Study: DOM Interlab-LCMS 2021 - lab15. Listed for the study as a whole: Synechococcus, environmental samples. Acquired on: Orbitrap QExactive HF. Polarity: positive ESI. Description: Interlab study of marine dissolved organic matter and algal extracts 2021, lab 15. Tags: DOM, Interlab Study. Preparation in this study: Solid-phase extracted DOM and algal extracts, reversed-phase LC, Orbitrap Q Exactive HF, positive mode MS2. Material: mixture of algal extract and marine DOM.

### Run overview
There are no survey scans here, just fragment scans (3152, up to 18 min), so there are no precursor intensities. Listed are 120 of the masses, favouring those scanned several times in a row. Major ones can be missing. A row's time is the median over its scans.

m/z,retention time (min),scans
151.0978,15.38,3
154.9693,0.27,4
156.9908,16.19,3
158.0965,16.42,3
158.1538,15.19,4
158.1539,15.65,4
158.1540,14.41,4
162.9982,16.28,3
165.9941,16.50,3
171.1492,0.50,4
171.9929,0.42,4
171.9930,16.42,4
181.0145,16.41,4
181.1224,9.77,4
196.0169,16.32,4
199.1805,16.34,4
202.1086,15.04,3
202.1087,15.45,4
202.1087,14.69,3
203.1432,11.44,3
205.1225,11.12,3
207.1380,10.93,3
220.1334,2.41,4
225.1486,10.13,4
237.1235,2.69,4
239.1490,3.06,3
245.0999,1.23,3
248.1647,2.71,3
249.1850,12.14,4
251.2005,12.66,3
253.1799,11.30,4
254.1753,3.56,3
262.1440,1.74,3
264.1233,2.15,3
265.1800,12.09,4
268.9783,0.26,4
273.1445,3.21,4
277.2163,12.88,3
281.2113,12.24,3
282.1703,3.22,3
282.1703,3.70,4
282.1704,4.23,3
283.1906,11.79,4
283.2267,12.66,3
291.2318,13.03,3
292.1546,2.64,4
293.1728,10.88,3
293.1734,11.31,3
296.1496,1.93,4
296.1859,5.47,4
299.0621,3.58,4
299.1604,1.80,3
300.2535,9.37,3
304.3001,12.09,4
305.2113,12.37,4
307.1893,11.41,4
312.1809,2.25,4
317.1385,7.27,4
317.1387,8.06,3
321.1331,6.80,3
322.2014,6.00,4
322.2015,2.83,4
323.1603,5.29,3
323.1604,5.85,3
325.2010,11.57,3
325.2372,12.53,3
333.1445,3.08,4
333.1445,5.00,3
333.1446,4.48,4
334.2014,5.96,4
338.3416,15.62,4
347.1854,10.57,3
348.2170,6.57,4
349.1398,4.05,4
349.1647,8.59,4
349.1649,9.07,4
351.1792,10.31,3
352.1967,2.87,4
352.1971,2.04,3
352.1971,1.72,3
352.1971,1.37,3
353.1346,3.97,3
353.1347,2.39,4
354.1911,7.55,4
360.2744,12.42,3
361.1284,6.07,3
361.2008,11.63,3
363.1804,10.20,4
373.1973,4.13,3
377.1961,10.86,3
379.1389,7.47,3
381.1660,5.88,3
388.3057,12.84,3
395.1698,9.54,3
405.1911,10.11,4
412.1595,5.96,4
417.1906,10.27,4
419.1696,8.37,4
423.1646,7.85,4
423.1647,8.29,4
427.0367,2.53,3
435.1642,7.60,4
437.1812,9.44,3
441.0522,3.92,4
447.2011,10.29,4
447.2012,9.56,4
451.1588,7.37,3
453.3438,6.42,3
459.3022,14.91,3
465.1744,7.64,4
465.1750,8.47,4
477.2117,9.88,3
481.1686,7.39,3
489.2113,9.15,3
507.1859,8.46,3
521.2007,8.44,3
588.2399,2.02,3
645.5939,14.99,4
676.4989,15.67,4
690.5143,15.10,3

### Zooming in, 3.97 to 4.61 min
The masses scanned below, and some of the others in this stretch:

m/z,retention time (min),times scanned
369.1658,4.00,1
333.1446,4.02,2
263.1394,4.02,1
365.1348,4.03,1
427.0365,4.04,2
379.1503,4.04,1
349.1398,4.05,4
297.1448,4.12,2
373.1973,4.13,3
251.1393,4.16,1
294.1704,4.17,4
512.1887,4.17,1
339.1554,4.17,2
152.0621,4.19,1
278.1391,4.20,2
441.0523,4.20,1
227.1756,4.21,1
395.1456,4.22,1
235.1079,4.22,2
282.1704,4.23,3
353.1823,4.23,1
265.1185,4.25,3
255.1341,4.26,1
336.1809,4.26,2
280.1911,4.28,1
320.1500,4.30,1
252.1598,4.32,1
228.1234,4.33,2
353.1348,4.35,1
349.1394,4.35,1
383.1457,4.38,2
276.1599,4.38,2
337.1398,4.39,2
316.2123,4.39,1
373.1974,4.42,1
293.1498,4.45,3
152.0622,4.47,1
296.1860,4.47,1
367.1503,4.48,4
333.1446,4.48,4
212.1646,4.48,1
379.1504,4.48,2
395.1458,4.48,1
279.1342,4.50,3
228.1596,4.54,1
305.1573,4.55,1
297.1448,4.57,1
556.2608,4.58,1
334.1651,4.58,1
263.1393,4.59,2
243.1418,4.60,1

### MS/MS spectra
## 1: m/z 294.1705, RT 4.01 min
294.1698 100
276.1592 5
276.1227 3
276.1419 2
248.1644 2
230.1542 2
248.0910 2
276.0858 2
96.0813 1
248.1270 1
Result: Ion formula C16H24NO4+; adduct and structure open.

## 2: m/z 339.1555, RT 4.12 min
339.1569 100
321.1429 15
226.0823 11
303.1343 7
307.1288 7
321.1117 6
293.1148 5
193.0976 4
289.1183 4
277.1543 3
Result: Ion formula C16H23N2O6+; adduct and structure open. Another ion of the same compound would help confirm this.

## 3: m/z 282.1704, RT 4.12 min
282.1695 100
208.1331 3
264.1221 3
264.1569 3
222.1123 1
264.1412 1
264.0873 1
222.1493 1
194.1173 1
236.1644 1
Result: C15H24NO4+; most likely C15H23NO4 as [M+H]+. No structure assigned.

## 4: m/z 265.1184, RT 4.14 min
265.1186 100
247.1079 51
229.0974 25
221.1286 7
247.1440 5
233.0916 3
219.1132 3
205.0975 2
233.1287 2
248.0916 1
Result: Ion formula C13H17N2O4+; adduct and structure open.
Peaks: 265.1186 C13H17N2O4+ precursor; 247.1079 C13H15N2O3+ (H2O lost); 233.0916 C12H13N2O3+ (CH4O lost); 229.0974 C13H13N2O2+ (2 H2O lost); 221.1286 C12H17N2O2+ (CO2 lost); 219.1132 C12H15N2O2+ (CH2O2 lost); 205.0975 C11H13N2O2+ (C2H4O2 lost)

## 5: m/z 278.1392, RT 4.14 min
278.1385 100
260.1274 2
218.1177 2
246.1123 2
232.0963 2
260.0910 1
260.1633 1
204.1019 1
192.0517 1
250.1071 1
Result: Ion formula C15H20NO4+; adduct and structure open.
Peaks: 278.1385 C15H20NO4+ precursor; 250.1071 C13H16NO4+ (C2H4 lost); 246.1123 C14H16NO3+ (CH4O lost); 218.1177 C13H16NO2+ (C2H4O2 lost); 204.1019 C12H14NO2+ (C3H6O2 lost)

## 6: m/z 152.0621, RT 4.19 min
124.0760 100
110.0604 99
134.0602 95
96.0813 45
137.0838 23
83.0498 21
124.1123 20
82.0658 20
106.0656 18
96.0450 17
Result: No formula scored well. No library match.

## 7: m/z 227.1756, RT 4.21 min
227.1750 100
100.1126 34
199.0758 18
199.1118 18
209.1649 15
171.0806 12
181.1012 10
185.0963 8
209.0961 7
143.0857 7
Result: Tentative composition C12H23N2O2+.

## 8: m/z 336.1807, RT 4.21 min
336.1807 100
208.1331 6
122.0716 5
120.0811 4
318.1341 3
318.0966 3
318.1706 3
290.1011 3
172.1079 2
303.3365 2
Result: Neutral losses: H2O to 318.1706. Fragments with one fitting formula: 122.0716 C6H8N3+, 120.0811 C8H10N+. Commonly read as 120.0811 (phenylalanine immonium), though other structures fit. No formula scored well. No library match.

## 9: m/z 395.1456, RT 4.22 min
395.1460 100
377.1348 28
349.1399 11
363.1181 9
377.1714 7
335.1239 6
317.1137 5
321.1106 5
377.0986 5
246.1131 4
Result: Neutral losses: H2O to 377.1348, CH2O2 to 349.1399. No formula scored well. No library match.

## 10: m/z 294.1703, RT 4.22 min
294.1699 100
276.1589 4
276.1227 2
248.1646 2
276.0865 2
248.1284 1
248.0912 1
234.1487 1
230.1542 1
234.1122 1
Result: Tentative composition C16H24NO4+.

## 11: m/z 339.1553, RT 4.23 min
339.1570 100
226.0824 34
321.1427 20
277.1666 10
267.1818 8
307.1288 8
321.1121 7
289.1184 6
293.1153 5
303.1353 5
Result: Neutral losses: CH4O to 307.1288, 2 H2O to 303.1353, C2H6O to 293.1153. No formula scored well. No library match.

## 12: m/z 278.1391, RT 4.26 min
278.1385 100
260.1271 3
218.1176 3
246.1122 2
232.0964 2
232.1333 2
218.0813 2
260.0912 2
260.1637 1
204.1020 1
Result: Ion formula C15H20NO4+; adduct and structure open.
Peaks: 278.1385 C15H20NO4+ precursor; 246.1122 C14H16NO3+ (CH4O lost); 232.1333 C14H18NO2+ (CH2O2 lost); 218.1176 C13H16NO2+ (C2H4O2 lost); 218.0813 C12H12NO3+ (C3H8O lost); 204.1020 C12H14NO2+ (C3H6O2 lost)

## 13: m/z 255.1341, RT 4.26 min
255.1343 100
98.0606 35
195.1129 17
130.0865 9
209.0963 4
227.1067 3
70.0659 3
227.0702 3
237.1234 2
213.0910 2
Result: C12H19N2O4+; most likely C12H18N2O4 as [M+H]+. No structure assigned. Likely class: Carboxylic acids and derivatives.
Peaks: 255.1343 C12H19N2O4+ precursor; 237.1234 C12H17N2O3+ (H2O lost); 195.1129 C10H15N2O2+ (C2H4O2 lost); 130.0865 C6H12NO2+; 98.0606 C5H8NO+; 70.0659 C4H8N+
Ranked candidates for C12H18N2O4 [M+H]+: COC(=O)C1CCCN1C(=O)C1CCCC(=O)N1 0.10; other 0.90

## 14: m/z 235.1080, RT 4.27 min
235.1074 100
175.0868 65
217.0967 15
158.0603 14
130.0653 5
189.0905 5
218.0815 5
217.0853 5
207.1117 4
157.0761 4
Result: C12H15N2O3+; most likely C12H14N2O3 as [M+H]+. No structure assigned.
Peaks: 235.1074 C12H15N2O3+ precursor; 218.0815 C12H12NO3+ (NH3 lost); 217.0967 C12H13N2O2+ (H2O lost); 175.0868 C10H11N2O+ (C2H4O2 lost); 158.0603 C10H8NO+ (C2H7NO2 lost); 157.0761 C10H9N2+ (C2H6O3 lost); 130.0653 C9H8N+

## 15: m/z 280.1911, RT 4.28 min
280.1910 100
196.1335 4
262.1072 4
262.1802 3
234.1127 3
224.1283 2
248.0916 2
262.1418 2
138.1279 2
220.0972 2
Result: Tentative composition C16H26NO3+. This scan alone may not settle the call.

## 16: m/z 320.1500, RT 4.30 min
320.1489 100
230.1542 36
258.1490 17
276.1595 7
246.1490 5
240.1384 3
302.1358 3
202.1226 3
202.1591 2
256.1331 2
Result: C17H22NO5+; most likely C17H21NO5 as [M+H]+. No structure assigned.
Peaks: 320.1489 C17H22NO5+ precursor; 276.1595 C16H22NO3+ (CO2 lost); 258.1490 C16H20NO2+ (CH2O3 lost); 256.1331 C16H18NO2+ (CH2O2 + H2O lost); 246.1490 C15H20NO2+ (C2H2O3 lost); 240.1384 C16H18NO+ (CH4O4 lost); 230.1542 C15H20NO+ (C2H2O4 lost); 202.1591 C14H20N+; 202.1226 C13H16NO+

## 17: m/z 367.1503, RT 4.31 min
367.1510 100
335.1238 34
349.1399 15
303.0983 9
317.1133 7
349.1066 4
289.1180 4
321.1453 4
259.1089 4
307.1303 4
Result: Tentative composition C17H23N2O7+. This scan alone may not settle the call.
Peaks: 367.1510 C17H23N2O7+ precursor; 349.1399 C17H21N2O6+ (H2O lost); 335.1238 C16H19N2O6+ (CH4O lost); 321.1453 C16H21N2O5+ (CH2O2 lost); 317.1133 C16H17N2O5+; 307.1303 C15H19N2O5+ (C2H4O2 lost); 303.0983 C15H15N2O5+; 289.1180 C15H17N2O4+ (C2H6O3 lost); 259.1089 C14H15N2O3+

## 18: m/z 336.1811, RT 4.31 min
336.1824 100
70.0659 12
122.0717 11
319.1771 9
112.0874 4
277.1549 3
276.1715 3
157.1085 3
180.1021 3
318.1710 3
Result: Tentative composition C18H26NO5+. This scan alone may not settle the call.

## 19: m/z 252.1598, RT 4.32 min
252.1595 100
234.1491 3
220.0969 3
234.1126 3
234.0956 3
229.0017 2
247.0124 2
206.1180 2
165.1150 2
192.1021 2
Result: Tentative composition C14H22NO3+. This scan alone may not settle the call.
Peaks: 252.1595 C14H22NO3+ precursor; 234.1491 C14H20NO2+ (H2O lost); 206.1180 C12H16NO2+ (C2H6O lost); 192.1021 C11H14NO2+ (C3H8O lost); 165.1150 C10H15NO+•

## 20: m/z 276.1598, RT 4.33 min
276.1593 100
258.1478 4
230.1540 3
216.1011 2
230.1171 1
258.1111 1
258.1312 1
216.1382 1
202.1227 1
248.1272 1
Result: Tentative composition C16H22NO3+.

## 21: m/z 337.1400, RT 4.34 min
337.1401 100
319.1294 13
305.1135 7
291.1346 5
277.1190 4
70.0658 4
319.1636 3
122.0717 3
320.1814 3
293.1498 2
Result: Tentative composition C16H21N2O6+.
Peaks: 337.1401 C16H21N2O6+ precursor; 319.1294 C16H19N2O5+ (H2O lost); 305.1135 C15H17N2O5+ (CH4O lost); 293.1498 C15H21N2O4+ (CO2 lost); 291.1346 C15H19N2O4+ (CH2O2 lost); 277.1190 C14H17N2O4+ (C2H4O2 lost); 70.0658 C4H8N+

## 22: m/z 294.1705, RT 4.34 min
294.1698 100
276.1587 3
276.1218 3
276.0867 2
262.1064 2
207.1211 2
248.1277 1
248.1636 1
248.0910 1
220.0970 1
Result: Tentative composition C16H24NO4+.

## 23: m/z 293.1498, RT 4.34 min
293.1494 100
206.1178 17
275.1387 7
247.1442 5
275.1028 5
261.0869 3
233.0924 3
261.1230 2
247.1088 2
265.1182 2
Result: C15H21N2O4+; most likely C15H20N2O4 as [M+H]+. No structure assigned.
Peaks: 293.1494 C15H21N2O4+ precursor; 275.1387 C15H19N2O3+ (H2O lost); 265.1182 C13H17N2O4+ (C2H4 lost); 261.1230 C14H17N2O3+ (CH4O lost); 247.1442 C14H19N2O2+ (CH2O2 lost); 247.1088 C13H15N2O3+ (C2H6O lost); 233.0924 C12H13N2O3+ (C3H8O lost); 206.1178 C12H16NO2+ (C3H5NO2 lost)
Ranked candidates for C15H20N2O4 [M+H]+: Epiderstatin, CC1CC(C)C(O)=NC1=CC(=O)CC1CC(=O)N=C(O)C1 0.37; Bripiodionen, CC(C)C1OC(=C2C(=O)C(CC(N)=O)N=C2O)C=CC1C 0.10; other 0.53

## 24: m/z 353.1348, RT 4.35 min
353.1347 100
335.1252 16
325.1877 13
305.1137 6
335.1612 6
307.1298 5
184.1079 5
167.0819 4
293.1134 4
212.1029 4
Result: Tentative composition C16H21N2O7+. This scan alone may not settle the call.
Peaks: 353.1347 C16H21N2O7+ precursor; 335.1252 C16H19N2O6+ (H2O lost); 307.1298 C15H19N2O5+ (CH2O2 lost); 305.1137 C15H17N2O5+ (CH4O2 lost); 293.1134 C14H17N2O5+ (C2H4O2 lost); 167.0819 C8H11N2O2+

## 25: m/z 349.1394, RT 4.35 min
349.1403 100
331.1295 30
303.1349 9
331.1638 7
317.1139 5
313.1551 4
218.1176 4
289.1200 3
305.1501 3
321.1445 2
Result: Ion formula C17H21N2O6+; adduct and structure open.
Peaks: 349.1403 C17H21N2O6+ precursor; 331.1295 C17H19N2O5+ (H2O lost); 321.1445 C16H21N2O5+ (CO lost); 317.1139 C16H17N2O5+ (CH4O lost); 305.1501 C16H21N2O4+ (CO2 lost); 303.1349 C16H19N2O4+ (CH2O2 lost); 218.1176 C13H16NO2+

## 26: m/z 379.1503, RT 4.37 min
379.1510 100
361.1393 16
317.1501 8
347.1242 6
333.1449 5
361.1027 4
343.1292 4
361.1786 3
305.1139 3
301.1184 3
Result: Tentative composition C18H23N2O7+.
Peaks: 379.1510 C18H23N2O7+ precursor; 361.1393 C18H21N2O6+ (H2O lost); 347.1242 C17H19N2O6+ (CH4O lost); 343.1292 C18H19N2O5+ (2 H2O lost); 333.1449 C17H21N2O5+ (CH2O2 lost); 317.1501 C17H21N2O4+ (CH2O3 lost); 305.1139 C15H17N2O5+ (C3H6O2 lost); 301.1184 C16H17N2O4+ (C2H6O3 lost)

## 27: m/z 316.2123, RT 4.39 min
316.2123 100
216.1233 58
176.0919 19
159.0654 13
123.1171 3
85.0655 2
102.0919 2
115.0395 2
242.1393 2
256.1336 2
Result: [M+H]+ of C16H29NO5; best candidate, uncertain: COC(=O)CCC(=O)OCCN1C(C)(C)CC(O)CC1(C)C.
Peaks: 316.2123 C16H30NO5+ precursor; 216.1233 C10H18NO4+; 176.0919 C7H14NO4+; 159.0654 C7H11O4+; 123.1171 C9H15+; 115.0395 C5H7O3+; 102.0919 C5H12NO+; 85.0655 C5H9O+
Ranked candidates for C16H29NO5 [M+H]+: COC(=O)CCC(=O)OCCN1C(C)(C)CC(O)CC1(C)C 0.64; C=C(CC(=O)OC)OOCCN1C(C)(C)CC(O)CC1(C)C 0.06; COC(=O)CCC(=O)OCCN1C(C)(C)CCC(O)C1(C)C 0.03; other 0.27

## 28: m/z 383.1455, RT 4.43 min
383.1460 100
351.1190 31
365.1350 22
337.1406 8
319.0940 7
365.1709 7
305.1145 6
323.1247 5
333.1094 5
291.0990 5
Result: C17H23N2O8+; most likely C17H22N2O8 as [M+H]+. No structure assigned.
Peaks: 383.1460 C17H23N2O8+ precursor; 365.1350 C17H21N2O7+ (H2O lost); 351.1190 C16H19N2O7+ (CH4O lost); 337.1406 C16H21N2O6+ (CH2O2 lost); 333.1094 C16H17N2O6+; 323.1247 C15H19N2O6+ (C2H4O2 lost); 319.0940 C15H15N2O6+; 305.1145 C15H17N2O5+ (C2H6O3 lost); 291.0990 C14H15N2O5+ (C3H8O3 lost)

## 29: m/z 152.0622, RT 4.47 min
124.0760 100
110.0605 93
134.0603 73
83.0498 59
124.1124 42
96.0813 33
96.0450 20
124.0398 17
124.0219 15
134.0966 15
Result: No formula scored well. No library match.

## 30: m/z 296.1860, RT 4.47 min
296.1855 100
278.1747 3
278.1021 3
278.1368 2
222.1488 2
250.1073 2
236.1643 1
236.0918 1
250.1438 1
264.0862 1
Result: Ion formula C16H26NO4+; adduct and structure open.

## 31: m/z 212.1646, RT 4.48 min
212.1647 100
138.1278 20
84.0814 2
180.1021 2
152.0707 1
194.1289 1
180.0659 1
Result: Ion formula C12H22NO2+; adduct and structure open.
Peaks: 212.1647 C12H22NO2+ precursor; 138.1278 C9H16N+ (C3H6O2 lost); 84.0814 C5H10N+

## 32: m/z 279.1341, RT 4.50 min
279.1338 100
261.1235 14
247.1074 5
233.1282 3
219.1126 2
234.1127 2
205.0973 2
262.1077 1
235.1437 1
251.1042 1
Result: Tentative composition C14H19N2O4+.
Peaks: 279.1338 C14H19N2O4+ precursor; 262.1077 C14H16NO4+ (NH3 lost); 261.1235 C14H17N2O3+ (H2O lost); 247.1074 C13H15N2O3+ (CH4O lost); 235.1437 C13H19N2O2+ (CO2 lost); 234.1127 C13H16NO3+ (CH3NO lost); 233.1282 C13H17N2O2+ (CH2O2 lost); 219.1126 C12H15N2O2+ (C2H4O2 lost); 205.0973 C11H13N2O2+ (C3H6O2 lost)

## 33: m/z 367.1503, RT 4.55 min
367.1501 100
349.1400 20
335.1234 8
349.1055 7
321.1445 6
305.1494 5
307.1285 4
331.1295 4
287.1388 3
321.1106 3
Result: Ion formula C17H23N2O7+; adduct and structure open. This scan alone may not settle the call.
Peaks: 367.1501 C17H23N2O7+ precursor; 349.1400 C17H21N2O6+ (H2O lost); 331.1295 C17H19N2O5+ (2 H2O lost); 321.1445 C16H21N2O5+ (CH2O2 lost); 305.1494 C16H21N2O4+ (CH2O3 lost); 287.1388 C16H19N2O3+ (CH4O4 lost)

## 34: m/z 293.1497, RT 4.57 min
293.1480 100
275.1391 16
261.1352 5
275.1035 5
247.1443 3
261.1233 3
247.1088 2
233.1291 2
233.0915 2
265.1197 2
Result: Neutral losses: H2O to 275.1391, CH4O to 261.1233, CH2O2 to 247.1443, C2H6O to 247.1088. No formula scored well. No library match.

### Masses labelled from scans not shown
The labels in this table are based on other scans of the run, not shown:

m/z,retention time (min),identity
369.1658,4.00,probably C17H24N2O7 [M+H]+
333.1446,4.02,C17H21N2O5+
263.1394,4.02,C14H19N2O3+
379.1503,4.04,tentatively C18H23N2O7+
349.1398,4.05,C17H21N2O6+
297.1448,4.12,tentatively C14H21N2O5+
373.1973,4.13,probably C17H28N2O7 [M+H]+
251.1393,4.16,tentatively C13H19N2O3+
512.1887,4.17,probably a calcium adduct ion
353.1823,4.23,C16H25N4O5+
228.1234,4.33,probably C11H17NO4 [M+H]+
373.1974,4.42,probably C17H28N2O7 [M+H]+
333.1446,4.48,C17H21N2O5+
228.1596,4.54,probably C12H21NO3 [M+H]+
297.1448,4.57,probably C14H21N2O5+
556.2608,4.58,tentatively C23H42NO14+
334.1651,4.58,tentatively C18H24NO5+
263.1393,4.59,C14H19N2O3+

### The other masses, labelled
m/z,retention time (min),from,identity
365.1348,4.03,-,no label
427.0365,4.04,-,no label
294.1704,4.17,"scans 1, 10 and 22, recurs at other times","probably C16H24NO4+ (perhaps background, or a peak's tail)"
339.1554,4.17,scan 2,probably C16H23N2O6+
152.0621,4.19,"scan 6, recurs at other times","no label (perhaps background, or a peak's tail)"
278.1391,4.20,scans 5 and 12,C15H20NO4+
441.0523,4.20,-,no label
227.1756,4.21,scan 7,tentatively C12H23N2O2+
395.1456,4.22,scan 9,no label
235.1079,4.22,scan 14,probably C12H14N2O3 [M+H]+
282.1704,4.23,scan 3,probably C15H23NO4 [M+H]+
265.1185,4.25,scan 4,C13H17N2O4+
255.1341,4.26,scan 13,probably C12H18N2O4 [M+H]+
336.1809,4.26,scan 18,tentatively C18H26NO5+
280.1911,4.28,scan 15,tentatively C16H26NO3+
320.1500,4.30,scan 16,probably C17H21NO5 [M+H]+
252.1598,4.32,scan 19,tentatively C14H22NO3+
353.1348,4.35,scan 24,tentatively C16H21N2O7+
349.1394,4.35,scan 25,C17H21N2O6+
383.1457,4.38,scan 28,probably C17H22N2O8 [M+H]+
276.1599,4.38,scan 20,tentatively C16H22NO3+
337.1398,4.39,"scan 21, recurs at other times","tentatively C16H21N2O6+ (perhaps background, or a peak's tail)"
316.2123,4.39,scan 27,"tentatively COC(=O)CCC(=O)OCCN1C(C)(C)CC(O)CC1(C)C, C16H29NO5 [M+H]+, usually a lab contaminant"
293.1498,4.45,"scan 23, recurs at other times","probably C15H20N2O4 [M+H]+ (perhaps background, or a peak's tail)"
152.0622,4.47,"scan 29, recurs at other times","no label (perhaps background, or a peak's tail)"
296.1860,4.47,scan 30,probably C16H26NO4+
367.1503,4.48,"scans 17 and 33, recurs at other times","tentatively C17H23N2O7+ (perhaps background, or a peak's tail)"
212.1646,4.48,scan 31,C12H22NO2+
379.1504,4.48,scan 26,tentatively C18H23N2O7+
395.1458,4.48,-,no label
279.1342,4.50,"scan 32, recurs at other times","tentatively C14H19N2O4+ (perhaps background, or a peak's tail)"
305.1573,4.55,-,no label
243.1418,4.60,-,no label